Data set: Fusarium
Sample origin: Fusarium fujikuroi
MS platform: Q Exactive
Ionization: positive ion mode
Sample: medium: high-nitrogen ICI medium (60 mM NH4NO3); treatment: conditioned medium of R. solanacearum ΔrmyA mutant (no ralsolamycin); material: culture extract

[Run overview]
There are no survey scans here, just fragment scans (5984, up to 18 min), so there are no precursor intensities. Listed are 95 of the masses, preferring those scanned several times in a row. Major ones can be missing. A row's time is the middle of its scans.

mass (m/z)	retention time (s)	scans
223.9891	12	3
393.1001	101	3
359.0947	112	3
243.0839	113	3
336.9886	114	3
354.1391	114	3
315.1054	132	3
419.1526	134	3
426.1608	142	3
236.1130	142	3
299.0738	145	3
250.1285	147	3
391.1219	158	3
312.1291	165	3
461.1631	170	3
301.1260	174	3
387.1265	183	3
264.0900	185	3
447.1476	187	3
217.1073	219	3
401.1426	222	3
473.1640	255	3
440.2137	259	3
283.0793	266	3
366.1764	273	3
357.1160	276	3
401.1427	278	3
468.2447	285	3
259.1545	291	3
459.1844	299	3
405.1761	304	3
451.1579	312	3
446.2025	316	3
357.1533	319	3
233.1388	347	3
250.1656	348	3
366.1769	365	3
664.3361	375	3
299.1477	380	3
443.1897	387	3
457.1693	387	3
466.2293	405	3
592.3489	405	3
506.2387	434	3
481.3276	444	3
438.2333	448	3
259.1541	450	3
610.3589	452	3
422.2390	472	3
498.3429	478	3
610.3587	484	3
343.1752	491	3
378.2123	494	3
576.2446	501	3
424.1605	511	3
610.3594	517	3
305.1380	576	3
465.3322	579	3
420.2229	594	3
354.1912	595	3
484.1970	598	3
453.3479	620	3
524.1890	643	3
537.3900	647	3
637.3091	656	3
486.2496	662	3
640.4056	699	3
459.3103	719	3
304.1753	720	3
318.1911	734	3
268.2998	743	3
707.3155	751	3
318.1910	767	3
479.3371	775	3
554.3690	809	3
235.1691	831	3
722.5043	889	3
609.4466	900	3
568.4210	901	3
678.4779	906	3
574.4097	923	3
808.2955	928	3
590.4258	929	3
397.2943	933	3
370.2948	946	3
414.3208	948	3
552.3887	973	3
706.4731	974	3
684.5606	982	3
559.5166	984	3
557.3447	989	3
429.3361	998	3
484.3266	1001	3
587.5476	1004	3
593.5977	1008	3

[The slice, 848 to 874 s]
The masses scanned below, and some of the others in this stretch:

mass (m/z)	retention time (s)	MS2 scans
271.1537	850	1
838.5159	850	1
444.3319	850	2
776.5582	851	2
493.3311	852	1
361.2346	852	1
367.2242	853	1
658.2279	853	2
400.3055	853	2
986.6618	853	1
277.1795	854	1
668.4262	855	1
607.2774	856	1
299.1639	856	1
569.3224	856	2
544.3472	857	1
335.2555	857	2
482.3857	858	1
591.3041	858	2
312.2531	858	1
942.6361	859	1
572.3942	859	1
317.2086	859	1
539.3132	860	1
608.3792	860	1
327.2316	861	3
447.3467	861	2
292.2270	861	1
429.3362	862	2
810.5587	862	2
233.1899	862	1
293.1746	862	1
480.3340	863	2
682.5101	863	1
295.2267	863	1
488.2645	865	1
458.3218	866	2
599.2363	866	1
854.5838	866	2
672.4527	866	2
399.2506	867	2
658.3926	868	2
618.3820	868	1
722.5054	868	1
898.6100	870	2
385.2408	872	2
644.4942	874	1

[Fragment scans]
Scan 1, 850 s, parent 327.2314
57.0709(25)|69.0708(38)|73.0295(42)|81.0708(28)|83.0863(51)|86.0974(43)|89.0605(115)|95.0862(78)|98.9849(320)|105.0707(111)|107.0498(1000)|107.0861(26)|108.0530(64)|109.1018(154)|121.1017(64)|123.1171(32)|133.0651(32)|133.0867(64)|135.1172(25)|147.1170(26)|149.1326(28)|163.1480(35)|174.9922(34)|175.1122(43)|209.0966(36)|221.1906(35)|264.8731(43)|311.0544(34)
C22H31O2+; most likely C22H30O2 as [M+H]+. No structure assigned. Confidence 0.83.
Peak assignments:
73.0295: C3H5O2+
83.0863: C6H11+
95.0862: C7H11+
105.0707: C8H9+
107.0498: C7H7O+
109.1018: C8H13+
121.1017: C9H13+
175.1122: C12H15O+

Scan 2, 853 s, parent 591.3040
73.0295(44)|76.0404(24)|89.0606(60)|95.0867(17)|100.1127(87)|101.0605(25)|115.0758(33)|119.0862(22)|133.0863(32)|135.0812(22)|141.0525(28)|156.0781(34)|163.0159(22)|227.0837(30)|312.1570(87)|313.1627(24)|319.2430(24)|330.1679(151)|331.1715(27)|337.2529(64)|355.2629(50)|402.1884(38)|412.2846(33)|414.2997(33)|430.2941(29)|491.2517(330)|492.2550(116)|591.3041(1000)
C32H44N2NaO7+; most likely C32H44N2O7 as [M+Na]+. No structure assigned. Confidence 0.86.
Peak assignments:
73.0295: C3H5O2+
76.0404: C2H6NO2+
95.0867: C7H11+
100.1127: C6H14N+
101.0605: C5H9O2+
115.0758: C6H11O2+
119.0862: C9H11+
135.0812: C9H11O+
141.0525: C5H10NaO3+
156.0781: C9H11NNa+
312.1570: C17H23NNaO3+
330.1679: C17H25NNaO4+
402.1884: C20H29NNaO6+
491.2517: C27H36N2NaO5+
591.3041: C32H44N2NaO7+ precursor

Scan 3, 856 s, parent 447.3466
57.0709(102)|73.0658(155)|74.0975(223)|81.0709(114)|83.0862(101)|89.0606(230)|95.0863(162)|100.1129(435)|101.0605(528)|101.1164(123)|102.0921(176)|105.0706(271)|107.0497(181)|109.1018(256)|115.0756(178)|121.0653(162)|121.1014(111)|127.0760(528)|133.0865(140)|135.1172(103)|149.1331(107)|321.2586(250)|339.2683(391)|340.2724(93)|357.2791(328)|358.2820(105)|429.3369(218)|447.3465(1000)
Likely CCC(O)COC(=O)CCC(C)C1CCC2C3CCC4CC(O)CCC4(C)C3CC(O)C12C or a close isomer (C28H48O5, [M+H-H2O]+). Confidence 0.74. Class: Steroids and steroid derivatives.
Candidates for C28H48O5 [M+H-H2O]+, with the chance of each:
CCC(O)COC(=O)CCC(C)C1CCC2C3CCC4CC(O)CCC4(C)C3CC(O)C12C (0.07)
CCC(CO)OC(=O)CCC(C)C1CCC2C3CCC4CC(O)CCC4(C)C3CC(O)C12C (0.05)
CC(O)C(C)OC(=O)CCC(C)C1CCC2C3CCC4CC(O)CCC4(C)C3CC(O)C12C (0.05)
none of these (0.83)
Peak assignments:
57.0709: C4H9+
73.0658: C4H9O+
81.0709: C6H9+
83.0862: C6H11+
95.0863: C7H11+
101.0605: C5H9O2+
105.0706: C8H9+
107.0497: C7H7O+
109.1018: C8H13+
115.0756: C6H11O2+
121.0653: C8H9O+
121.1014: C9H13+
127.0760: C7H11O2+
135.1172: C10H15+
149.1331: C11H17+
357.2791: C24H37O2+ (loss of C4H10O2)
429.3369: C28H45O3+ (loss of H2O)
447.3465: C28H47O4+ precursor

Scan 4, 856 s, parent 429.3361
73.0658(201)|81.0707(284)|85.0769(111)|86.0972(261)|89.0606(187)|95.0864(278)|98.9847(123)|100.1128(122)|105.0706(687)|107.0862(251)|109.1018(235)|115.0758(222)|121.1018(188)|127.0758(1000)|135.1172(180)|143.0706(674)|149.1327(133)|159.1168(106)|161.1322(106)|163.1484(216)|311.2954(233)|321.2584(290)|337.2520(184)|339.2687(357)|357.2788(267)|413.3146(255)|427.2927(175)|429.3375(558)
Comes out with scan 3, and the two masses fit one molecule, C28H48O5, as [M+H-H2O]+ there and [M+H-2H2O]+ here. From this scan alone: By mass alone: 163.1484 C12H19+, 159.1168 C12H15+, 149.1327 C11H17+, 135.1172 C10H15+, 121.1018 C9H13+, 109.1018 C8H13+, 107.0862 C8H11+, 105.0706 C8H9+, 100.1128 C6H14N+, 95.0864 C7H11+, 89.0606 C4H9O2+, 86.0972 C5H12N+, 85.0769 C4H9N2+, 81.0707 C6H9+, 73.0658 C4H9O+.

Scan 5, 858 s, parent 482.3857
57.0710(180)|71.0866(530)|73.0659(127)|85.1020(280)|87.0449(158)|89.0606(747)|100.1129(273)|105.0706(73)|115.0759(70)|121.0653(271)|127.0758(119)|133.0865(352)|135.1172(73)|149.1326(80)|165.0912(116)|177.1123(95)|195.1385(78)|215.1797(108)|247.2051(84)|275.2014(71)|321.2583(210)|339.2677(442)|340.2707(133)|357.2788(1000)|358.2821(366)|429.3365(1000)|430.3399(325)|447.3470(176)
Comes out with scan 3, and the two masses fit one molecule, C28H48O5, as [M+H-H2O]+ there and [M+NH4]+ here. That would make the ion C28H52NO5+.
Peak assignments:
57.0710: C4H9+
71.0866: C5H11+
73.0659: C4H9O+
85.1020: C6H13+
87.0449: C4H7O2+
105.0706: C8H9+
115.0759: C6H11O2+
121.0653: C8H9O+
127.0758: C7H11O2+
135.1172: C10H15+
149.1326: C11H17+
165.0912: C10H13O2+
195.1385: C12H19O2+
215.1797: C16H23+
247.2051: C17H27O+
429.3365: C28H45O3+ (loss of 2 H2O + NH3)
447.3470: C28H47O4+ (loss of H2O + NH3)

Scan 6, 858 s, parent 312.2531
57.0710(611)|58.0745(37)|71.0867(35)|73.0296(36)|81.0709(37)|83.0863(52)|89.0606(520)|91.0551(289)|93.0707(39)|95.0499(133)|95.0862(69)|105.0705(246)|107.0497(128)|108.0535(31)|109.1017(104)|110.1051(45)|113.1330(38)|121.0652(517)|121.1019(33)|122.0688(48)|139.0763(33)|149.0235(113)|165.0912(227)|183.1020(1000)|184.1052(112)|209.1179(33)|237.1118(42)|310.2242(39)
Tentatively NP-40, CC(C)(C)CC(C)(C)c1ccc(OCCOCCO)cc1 (C18H30O3, [M+NH4]+). Confidence 0.52.
Candidates for C18H30O3 [M+NH4]+, with the chance of each:
NP-40, CC(C)(C)CC(C)(C)c1ccc(OCCOCCO)cc1 (0.52)
2-[2-[2-(2,4,4-trimethylpentan-2-yl)phenoxy]ethoxy]ethanol, CC(C)(C)CC(C)(C)c1ccccc1OCCOCCO (0.04)
none of these (0.44)
Peak assignments:
57.0710: C4H9+
83.0863: C6H11+
91.0551: C7H7+
95.0499: C6H7O+
95.0862: C7H11+
105.0705: C8H9+
107.0497: C7H7O+
109.1017: C8H13+
121.0652: C8H9O+
165.0912: C10H13O2+
183.1020: C10H15O3+

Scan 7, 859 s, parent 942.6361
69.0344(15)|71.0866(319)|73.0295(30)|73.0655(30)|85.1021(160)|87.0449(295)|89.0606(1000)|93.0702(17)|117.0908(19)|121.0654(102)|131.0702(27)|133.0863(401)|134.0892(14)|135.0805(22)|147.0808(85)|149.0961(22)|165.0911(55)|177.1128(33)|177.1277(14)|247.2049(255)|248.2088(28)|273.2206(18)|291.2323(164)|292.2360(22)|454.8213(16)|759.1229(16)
[M+NH4]+ of C47H88O17; a weak lead is CCCCCCCCCc1ccc(OCCOCCOCCOCCOCCOCCOCCOCCOCCOCCOCCOCCOCCOCCOCCOCCO)cc1 or something close to it. Confidence 0.52.
Candidates for C47H88O17 [M+NH4]+, with the chance of each:
CCCCCCCCCc1ccc(OCCOCCOCCOCCOCCOCCOCCOCCOCCOCCOCCOCCOCCOCCOCCOCCO)cc1 (0.37)
CCCCCCC(C)(C)c1ccc(OCCOCCOCCOCCOCCOCCOCCOCCOCCOCCOCCOCCOCCOCCOCCOCCO)cc1 (0.07)
CCCCCC(C)(CC)c1ccc(OCCOCCOCCOCCOCCOCCOCCOCCOCCOCCOCCOCCOCCOCCOCCOCCO)cc1 (0.06)
CCCC(C)(CC(C)C)c1ccc(OCCOCCOCCOCCOCCOCCOCCOCCOCCOCCOCCOCCOCCOCCOCCOCCO)cc1 (0.06)
none of these (0.44)
Peak assignments:
71.0866: C5H11+
85.1021: C6H13+
87.0449: C4H7O2+
89.0606: C4H9O2+
121.0654: C8H9O+
133.0863: C6H13O3+
147.0808: C10H11O+
165.0911: C10H13O2+
291.2323: C19H31O2+

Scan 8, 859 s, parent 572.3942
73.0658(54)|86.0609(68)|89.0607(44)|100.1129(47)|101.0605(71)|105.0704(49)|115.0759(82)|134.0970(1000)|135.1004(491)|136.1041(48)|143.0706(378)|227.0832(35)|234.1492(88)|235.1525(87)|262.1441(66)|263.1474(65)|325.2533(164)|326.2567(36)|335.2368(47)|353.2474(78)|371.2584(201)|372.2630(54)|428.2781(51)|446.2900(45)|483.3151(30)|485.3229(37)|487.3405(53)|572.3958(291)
By mass alone: 134.0970 C9H12N+, 101.0605 C5H9O2+, 86.0609 C4H8NO+, 73.0658 C4H9O+.

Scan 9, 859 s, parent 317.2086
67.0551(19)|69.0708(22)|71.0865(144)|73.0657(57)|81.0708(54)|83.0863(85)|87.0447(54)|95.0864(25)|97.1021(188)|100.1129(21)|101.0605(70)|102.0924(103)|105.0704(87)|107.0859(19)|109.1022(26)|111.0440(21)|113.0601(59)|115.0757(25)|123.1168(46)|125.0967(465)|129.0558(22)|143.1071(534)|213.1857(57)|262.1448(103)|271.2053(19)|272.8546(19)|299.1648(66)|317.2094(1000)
Comes out with scan 6, and together they fit one molecule, C18H30O3, as [M+NH4]+ there and [M+Na]+ here. From this scan alone: Formula candidates: C15H29N2O5+ 0.67. Top candidate: [M+H]+ of C15H28N2O5. Assuming C15H29N2O5+: assigned ions: 213.1857 C13H25O2+, 143.1071 C8H15O2+, 129.0558 C6H9O3+, 125.0967 C8H13O+, 123.1168 C9H15+, 115.0757 C6H11O2+, 113.0601 C6H9O2+, 109.1022 C8H13+, 105.0704 C8H9+, 102.0924 C5H12NO+, 101.0605 C5H9O2+, 100.1129 C6H14N+, 97.1021 C7H13+, 95.0864 C7H11+, 87.0447 C4H7O2+, 83.0863 C6H11+, 81.0708 C6H9+, 73.0657 C4H9O+, 71.0865 C5H11+, 69.0708 C5H9+.

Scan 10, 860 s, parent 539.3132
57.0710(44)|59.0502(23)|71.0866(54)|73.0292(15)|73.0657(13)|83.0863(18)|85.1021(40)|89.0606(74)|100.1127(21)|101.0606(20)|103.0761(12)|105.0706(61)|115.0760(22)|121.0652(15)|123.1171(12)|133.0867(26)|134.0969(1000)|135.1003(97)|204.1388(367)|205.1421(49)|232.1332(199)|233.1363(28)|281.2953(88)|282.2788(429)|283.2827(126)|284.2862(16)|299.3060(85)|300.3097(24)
By mass alone: 134.0969 C9H12N+, 105.0706 C8H9+, 89.0606 C4H9O2+, 71.0866 C5H11+.

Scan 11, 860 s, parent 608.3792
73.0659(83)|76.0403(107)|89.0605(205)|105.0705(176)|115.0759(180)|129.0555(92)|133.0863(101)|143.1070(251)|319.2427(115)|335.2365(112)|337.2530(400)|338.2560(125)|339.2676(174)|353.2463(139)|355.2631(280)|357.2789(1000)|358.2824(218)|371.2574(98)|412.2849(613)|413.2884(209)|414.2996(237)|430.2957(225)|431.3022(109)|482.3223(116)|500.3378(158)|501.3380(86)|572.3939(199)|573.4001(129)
C33H54NO9+; most likely C33H53NO9 as [M+H]+. No structure assigned. This scan alone may not settle the call. Confidence 0.88.
Peak assignments:
73.0659: C4H9O+
76.0403: C2H6NO2+
105.0705: C8H9+
115.0759: C6H11O2+
129.0555: C6H9O3+
143.1070: C8H15O2+
319.2427: C24H31+
337.2530: C24H33O+
339.2676: C24H35O+
355.2631: C24H35O2+
357.2789: C24H37O2+
371.2574: C24H35O3+
412.2849: C26H38NO3+
430.2957: C26H40NO4+
431.3022: C23H43O7+
500.3378: C30H46NO5+

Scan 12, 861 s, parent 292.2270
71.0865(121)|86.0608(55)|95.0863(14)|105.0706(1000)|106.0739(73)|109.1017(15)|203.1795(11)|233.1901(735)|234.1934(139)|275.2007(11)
The ion is C18H30NO2+. Confidence 0.99.
Peak assignments:
71.0865: C5H11+
86.0608: C4H8NO+
105.0706: C8H9+
233.1901: C16H25O+ (loss of C2H5NO)

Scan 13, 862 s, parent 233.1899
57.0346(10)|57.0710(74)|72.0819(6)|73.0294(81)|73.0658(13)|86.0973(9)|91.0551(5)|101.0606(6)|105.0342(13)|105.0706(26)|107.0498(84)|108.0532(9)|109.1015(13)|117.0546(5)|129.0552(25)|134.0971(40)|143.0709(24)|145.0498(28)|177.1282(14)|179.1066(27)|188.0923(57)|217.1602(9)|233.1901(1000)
Precursor loses C4H8 to 177.1282. By mass alone: 109.1015 C8H13+, 105.0706 C8H9+, 91.0551 C7H7+, 73.0658 C4H9O+, 57.0710 C4H9+, 57.0346 C3H5O+.

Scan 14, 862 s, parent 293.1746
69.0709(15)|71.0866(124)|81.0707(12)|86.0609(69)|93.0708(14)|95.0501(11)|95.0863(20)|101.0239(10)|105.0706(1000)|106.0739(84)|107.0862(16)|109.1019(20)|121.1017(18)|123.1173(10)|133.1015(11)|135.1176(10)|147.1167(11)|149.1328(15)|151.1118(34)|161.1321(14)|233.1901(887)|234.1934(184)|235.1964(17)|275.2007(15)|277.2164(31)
C17H25O4+; most likely C17H24O4 as [M+H]+. No structure assigned. Confidence 0.96.
Peak assignments:
71.0866: C5H11+
105.0706: C8H9+

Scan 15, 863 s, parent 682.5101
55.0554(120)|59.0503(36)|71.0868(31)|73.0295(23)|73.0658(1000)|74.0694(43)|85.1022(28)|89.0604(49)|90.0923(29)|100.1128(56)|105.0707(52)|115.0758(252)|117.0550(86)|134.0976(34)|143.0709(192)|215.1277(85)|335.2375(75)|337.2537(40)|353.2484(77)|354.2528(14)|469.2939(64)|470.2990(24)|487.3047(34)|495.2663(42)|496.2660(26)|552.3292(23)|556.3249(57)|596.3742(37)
By mass alone: 117.0550 C5H9O3+, 105.0707 C8H9+, 100.1128 C6H14N+, 73.0658 C4H9O+, 55.0554 C4H7+. Formula candidates: C35H72NO11+ 0.20.

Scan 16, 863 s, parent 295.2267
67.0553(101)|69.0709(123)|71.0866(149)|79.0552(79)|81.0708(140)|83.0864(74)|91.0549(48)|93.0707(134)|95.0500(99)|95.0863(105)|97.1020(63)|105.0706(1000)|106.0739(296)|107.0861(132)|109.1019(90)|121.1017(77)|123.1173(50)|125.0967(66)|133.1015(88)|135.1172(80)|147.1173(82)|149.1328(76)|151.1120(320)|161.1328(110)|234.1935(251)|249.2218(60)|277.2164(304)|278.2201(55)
C18H31O3+; most likely C18H30O3 as [M+H]+. No structure assigned. Confidence 0.84. Class: Fatty Acyls.
Peak assignments:
67.0553: C5H7+
69.0709: C5H9+
71.0866: C5H11+
79.0552: C6H7+
81.0708: C6H9+
83.0864: C6H11+
91.0549: C7H7+
93.0707: C7H9+
95.0500: C6H7O+
95.0863: C7H11+
97.1020: C7H13+
105.0706: C8H9+
107.0861: C8H11+
109.1019: C8H13+
121.1017: C9H13+
123.1173: C9H15+
125.0967: C8H13O+
133.1015: C10H13+
135.1172: C10H15+
147.1173: C11H15+
149.1328: C11H17+
151.1120: C10H15O+
161.1328: C12H17+
249.2218: C17H29O+ (loss of CH2O2)
277.2164: C18H29O2+ (loss of H2O)

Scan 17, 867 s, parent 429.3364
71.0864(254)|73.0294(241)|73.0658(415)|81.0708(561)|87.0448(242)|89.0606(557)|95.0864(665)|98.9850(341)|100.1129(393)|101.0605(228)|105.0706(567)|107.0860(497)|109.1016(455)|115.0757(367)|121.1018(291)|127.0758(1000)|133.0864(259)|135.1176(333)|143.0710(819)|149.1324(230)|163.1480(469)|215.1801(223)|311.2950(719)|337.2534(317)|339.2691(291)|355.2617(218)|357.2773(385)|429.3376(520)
Appears at about the same time as scan 3, and the two masses fit one molecule, C28H48O5, as [M+H-H2O]+ there and [M+H-2H2O]+ here. That would make the ion C28H45O3+.
Peak assignments:
71.0864: C5H11+
73.0294: C3H5O2+
73.0658: C4H9O+
81.0708: C6H9+
87.0448: C4H7O2+
95.0864: C7H11+
101.0605: C5H9O2+
105.0706: C8H9+
107.0860: C8H11+
109.1016: C8H13+
115.0757: C6H11O2+
121.1018: C9H13+
127.0758: C7H11O2+
135.1176: C10H15+
149.1324: C11H17+
163.1480: C12H19+
215.1801: C16H23+
311.2950: C20H39O2+
339.2691: C24H35O+ (loss of C4H10O2)
429.3376: C28H45O3+ precursor

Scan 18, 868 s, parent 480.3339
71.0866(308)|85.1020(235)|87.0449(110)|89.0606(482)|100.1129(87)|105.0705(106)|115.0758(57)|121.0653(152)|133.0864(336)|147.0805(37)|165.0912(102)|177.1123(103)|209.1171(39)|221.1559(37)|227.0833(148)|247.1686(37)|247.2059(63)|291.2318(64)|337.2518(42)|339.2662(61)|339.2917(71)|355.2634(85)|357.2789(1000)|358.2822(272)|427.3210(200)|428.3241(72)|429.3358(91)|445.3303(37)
Ion formula probably C27H46NO6+. Another ion of the same compound would help confirm this. Confidence 0.57.
Peak assignments:
71.0866: C5H11+
85.1020: C6H13+
87.0449: C4H7O2+
100.1129: C6H14N+
105.0705: C8H9+
115.0758: C6H11O2+
121.0653: C8H9O+
165.0912: C10H13O2+
247.2059: C17H27O+
291.2318: C19H31O2+
337.2518: C24H33O+
339.2917: C21H39O3+
355.2634: C24H35O2+
357.2789: C24H37O2+

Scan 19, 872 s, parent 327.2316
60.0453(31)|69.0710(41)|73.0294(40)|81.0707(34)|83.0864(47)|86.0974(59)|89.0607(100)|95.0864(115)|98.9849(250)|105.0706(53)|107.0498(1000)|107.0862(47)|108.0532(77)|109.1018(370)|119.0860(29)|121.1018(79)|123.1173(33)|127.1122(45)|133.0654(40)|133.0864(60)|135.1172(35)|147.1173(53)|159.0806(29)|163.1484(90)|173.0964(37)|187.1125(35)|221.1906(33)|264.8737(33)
C22H31O2+; most likely C22H30O2 as [M+H]+. No structure assigned. Confidence 0.84.
Peak assignments:
69.0710: C5H9+
73.0294: C3H5O2+
83.0864: C6H11+
95.0864: C7H11+
105.0706: C8H9+
107.0498: C7H7O+
107.0862: C8H11+
109.1018: C8H13+
121.1018: C9H13+
127.1122: C8H15O+
147.1173: C11H15+
163.1484: C12H19+

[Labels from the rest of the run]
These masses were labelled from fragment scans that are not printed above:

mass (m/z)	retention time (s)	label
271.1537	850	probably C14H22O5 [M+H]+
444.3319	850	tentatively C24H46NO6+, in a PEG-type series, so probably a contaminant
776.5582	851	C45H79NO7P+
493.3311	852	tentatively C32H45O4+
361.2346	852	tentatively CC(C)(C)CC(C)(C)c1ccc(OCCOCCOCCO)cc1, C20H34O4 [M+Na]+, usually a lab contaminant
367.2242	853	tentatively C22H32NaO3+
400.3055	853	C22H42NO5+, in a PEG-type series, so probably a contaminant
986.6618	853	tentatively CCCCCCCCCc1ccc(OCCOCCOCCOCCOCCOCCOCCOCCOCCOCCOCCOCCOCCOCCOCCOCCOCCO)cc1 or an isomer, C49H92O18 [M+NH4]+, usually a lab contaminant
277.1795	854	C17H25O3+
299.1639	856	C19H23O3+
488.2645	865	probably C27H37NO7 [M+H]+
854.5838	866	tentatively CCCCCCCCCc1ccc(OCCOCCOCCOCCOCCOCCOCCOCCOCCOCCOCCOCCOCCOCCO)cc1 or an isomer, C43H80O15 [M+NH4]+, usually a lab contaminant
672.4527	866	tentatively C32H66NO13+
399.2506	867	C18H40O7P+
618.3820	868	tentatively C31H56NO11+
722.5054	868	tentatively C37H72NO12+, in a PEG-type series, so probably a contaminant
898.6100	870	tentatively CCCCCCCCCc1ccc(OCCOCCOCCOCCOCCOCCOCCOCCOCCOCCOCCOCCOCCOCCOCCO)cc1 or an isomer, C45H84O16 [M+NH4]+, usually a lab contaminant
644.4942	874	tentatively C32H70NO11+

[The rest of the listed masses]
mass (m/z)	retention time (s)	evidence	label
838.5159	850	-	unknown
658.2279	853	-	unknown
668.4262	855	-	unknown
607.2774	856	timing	probably [M+K]+ of the molecule that gives 591.3041 (C32H44N2O7)
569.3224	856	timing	probably [M+H]+ of the molecule that gives 591.3041 (C32H44N2O7)
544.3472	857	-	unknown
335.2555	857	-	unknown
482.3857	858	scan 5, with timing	probably [M+NH4]+ of the molecule that gives 447.3467 (C28H48O5)
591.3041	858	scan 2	probably C32H44N2O7 [M+Na]+
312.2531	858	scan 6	tentatively NP-40, C18H30O3 [M+NH4]+, usually a lab contaminant
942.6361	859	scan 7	tentatively CCCCCCCCCc1ccc(OCCOCCOCCOCCOCCOCCOCCOCCOCCOCCOCCOCCOCCOCCOCCOCCO)cc1 or an isomer, C47H88O17 [M+NH4]+, usually a lab contaminant
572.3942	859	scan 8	unknown
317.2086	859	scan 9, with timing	probably [M+Na]+ of the molecule that gives 312.2531 (tentatively NP-40), usually a lab contaminant
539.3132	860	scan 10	unknown
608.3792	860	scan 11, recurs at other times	probably C33H53NO9 [M+H]+ (perhaps background, or a peak's tail)
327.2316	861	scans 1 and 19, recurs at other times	probably C22H30O2 [M+H]+ (perhaps background, or a peak's tail)
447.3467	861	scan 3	likely CCC(O)COC(=O)CCC(C)C1CCC2C3CCC4CC(O)CCC4(C)C3CC(O)C12C or an isomer, C28H48O5 [M+H-H2O]+
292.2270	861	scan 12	C18H30NO2+
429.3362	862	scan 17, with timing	probably [M+H-2H2O]+ of the molecule that gives 447.3467 (C28H48O5)
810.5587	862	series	probably an ethoxylated polymer, one of a series 44.026 Da apart in neutral mass
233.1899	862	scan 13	unknown
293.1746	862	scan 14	probably C17H24O4 [M+H]+
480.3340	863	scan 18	tentatively C27H46NO6+
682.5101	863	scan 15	unknown
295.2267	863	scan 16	probably C18H30O3 [M+H]+
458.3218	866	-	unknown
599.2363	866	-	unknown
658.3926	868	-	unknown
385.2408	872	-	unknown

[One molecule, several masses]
- At 858 s, 3 masses probably come from one molecule, C32H44N2O7: 591.3041 [M+Na]+, 569.3224 [M+H]+ and 607.2774 [M+K]+.
- At 858 s, 2 masses probably come from one molecule, tentatively NP-40 (C18H30O3), usually a lab contaminant: 312.2531 [M+NH4]+ and 317.2086 [M+Na]+.
- At 861 s, 3 masses probably come from one molecule, likely CCC(O)COC(=O)CCC(C)C1CCC2C3CCC4CC(O)CCC4(C)C3CC(O)C12C or an isomer (C28H48O5): 447.3467 [M+H-H2O]+, 482.3857 [M+NH4]+ and 429.3362 [M+H-2H2O]+.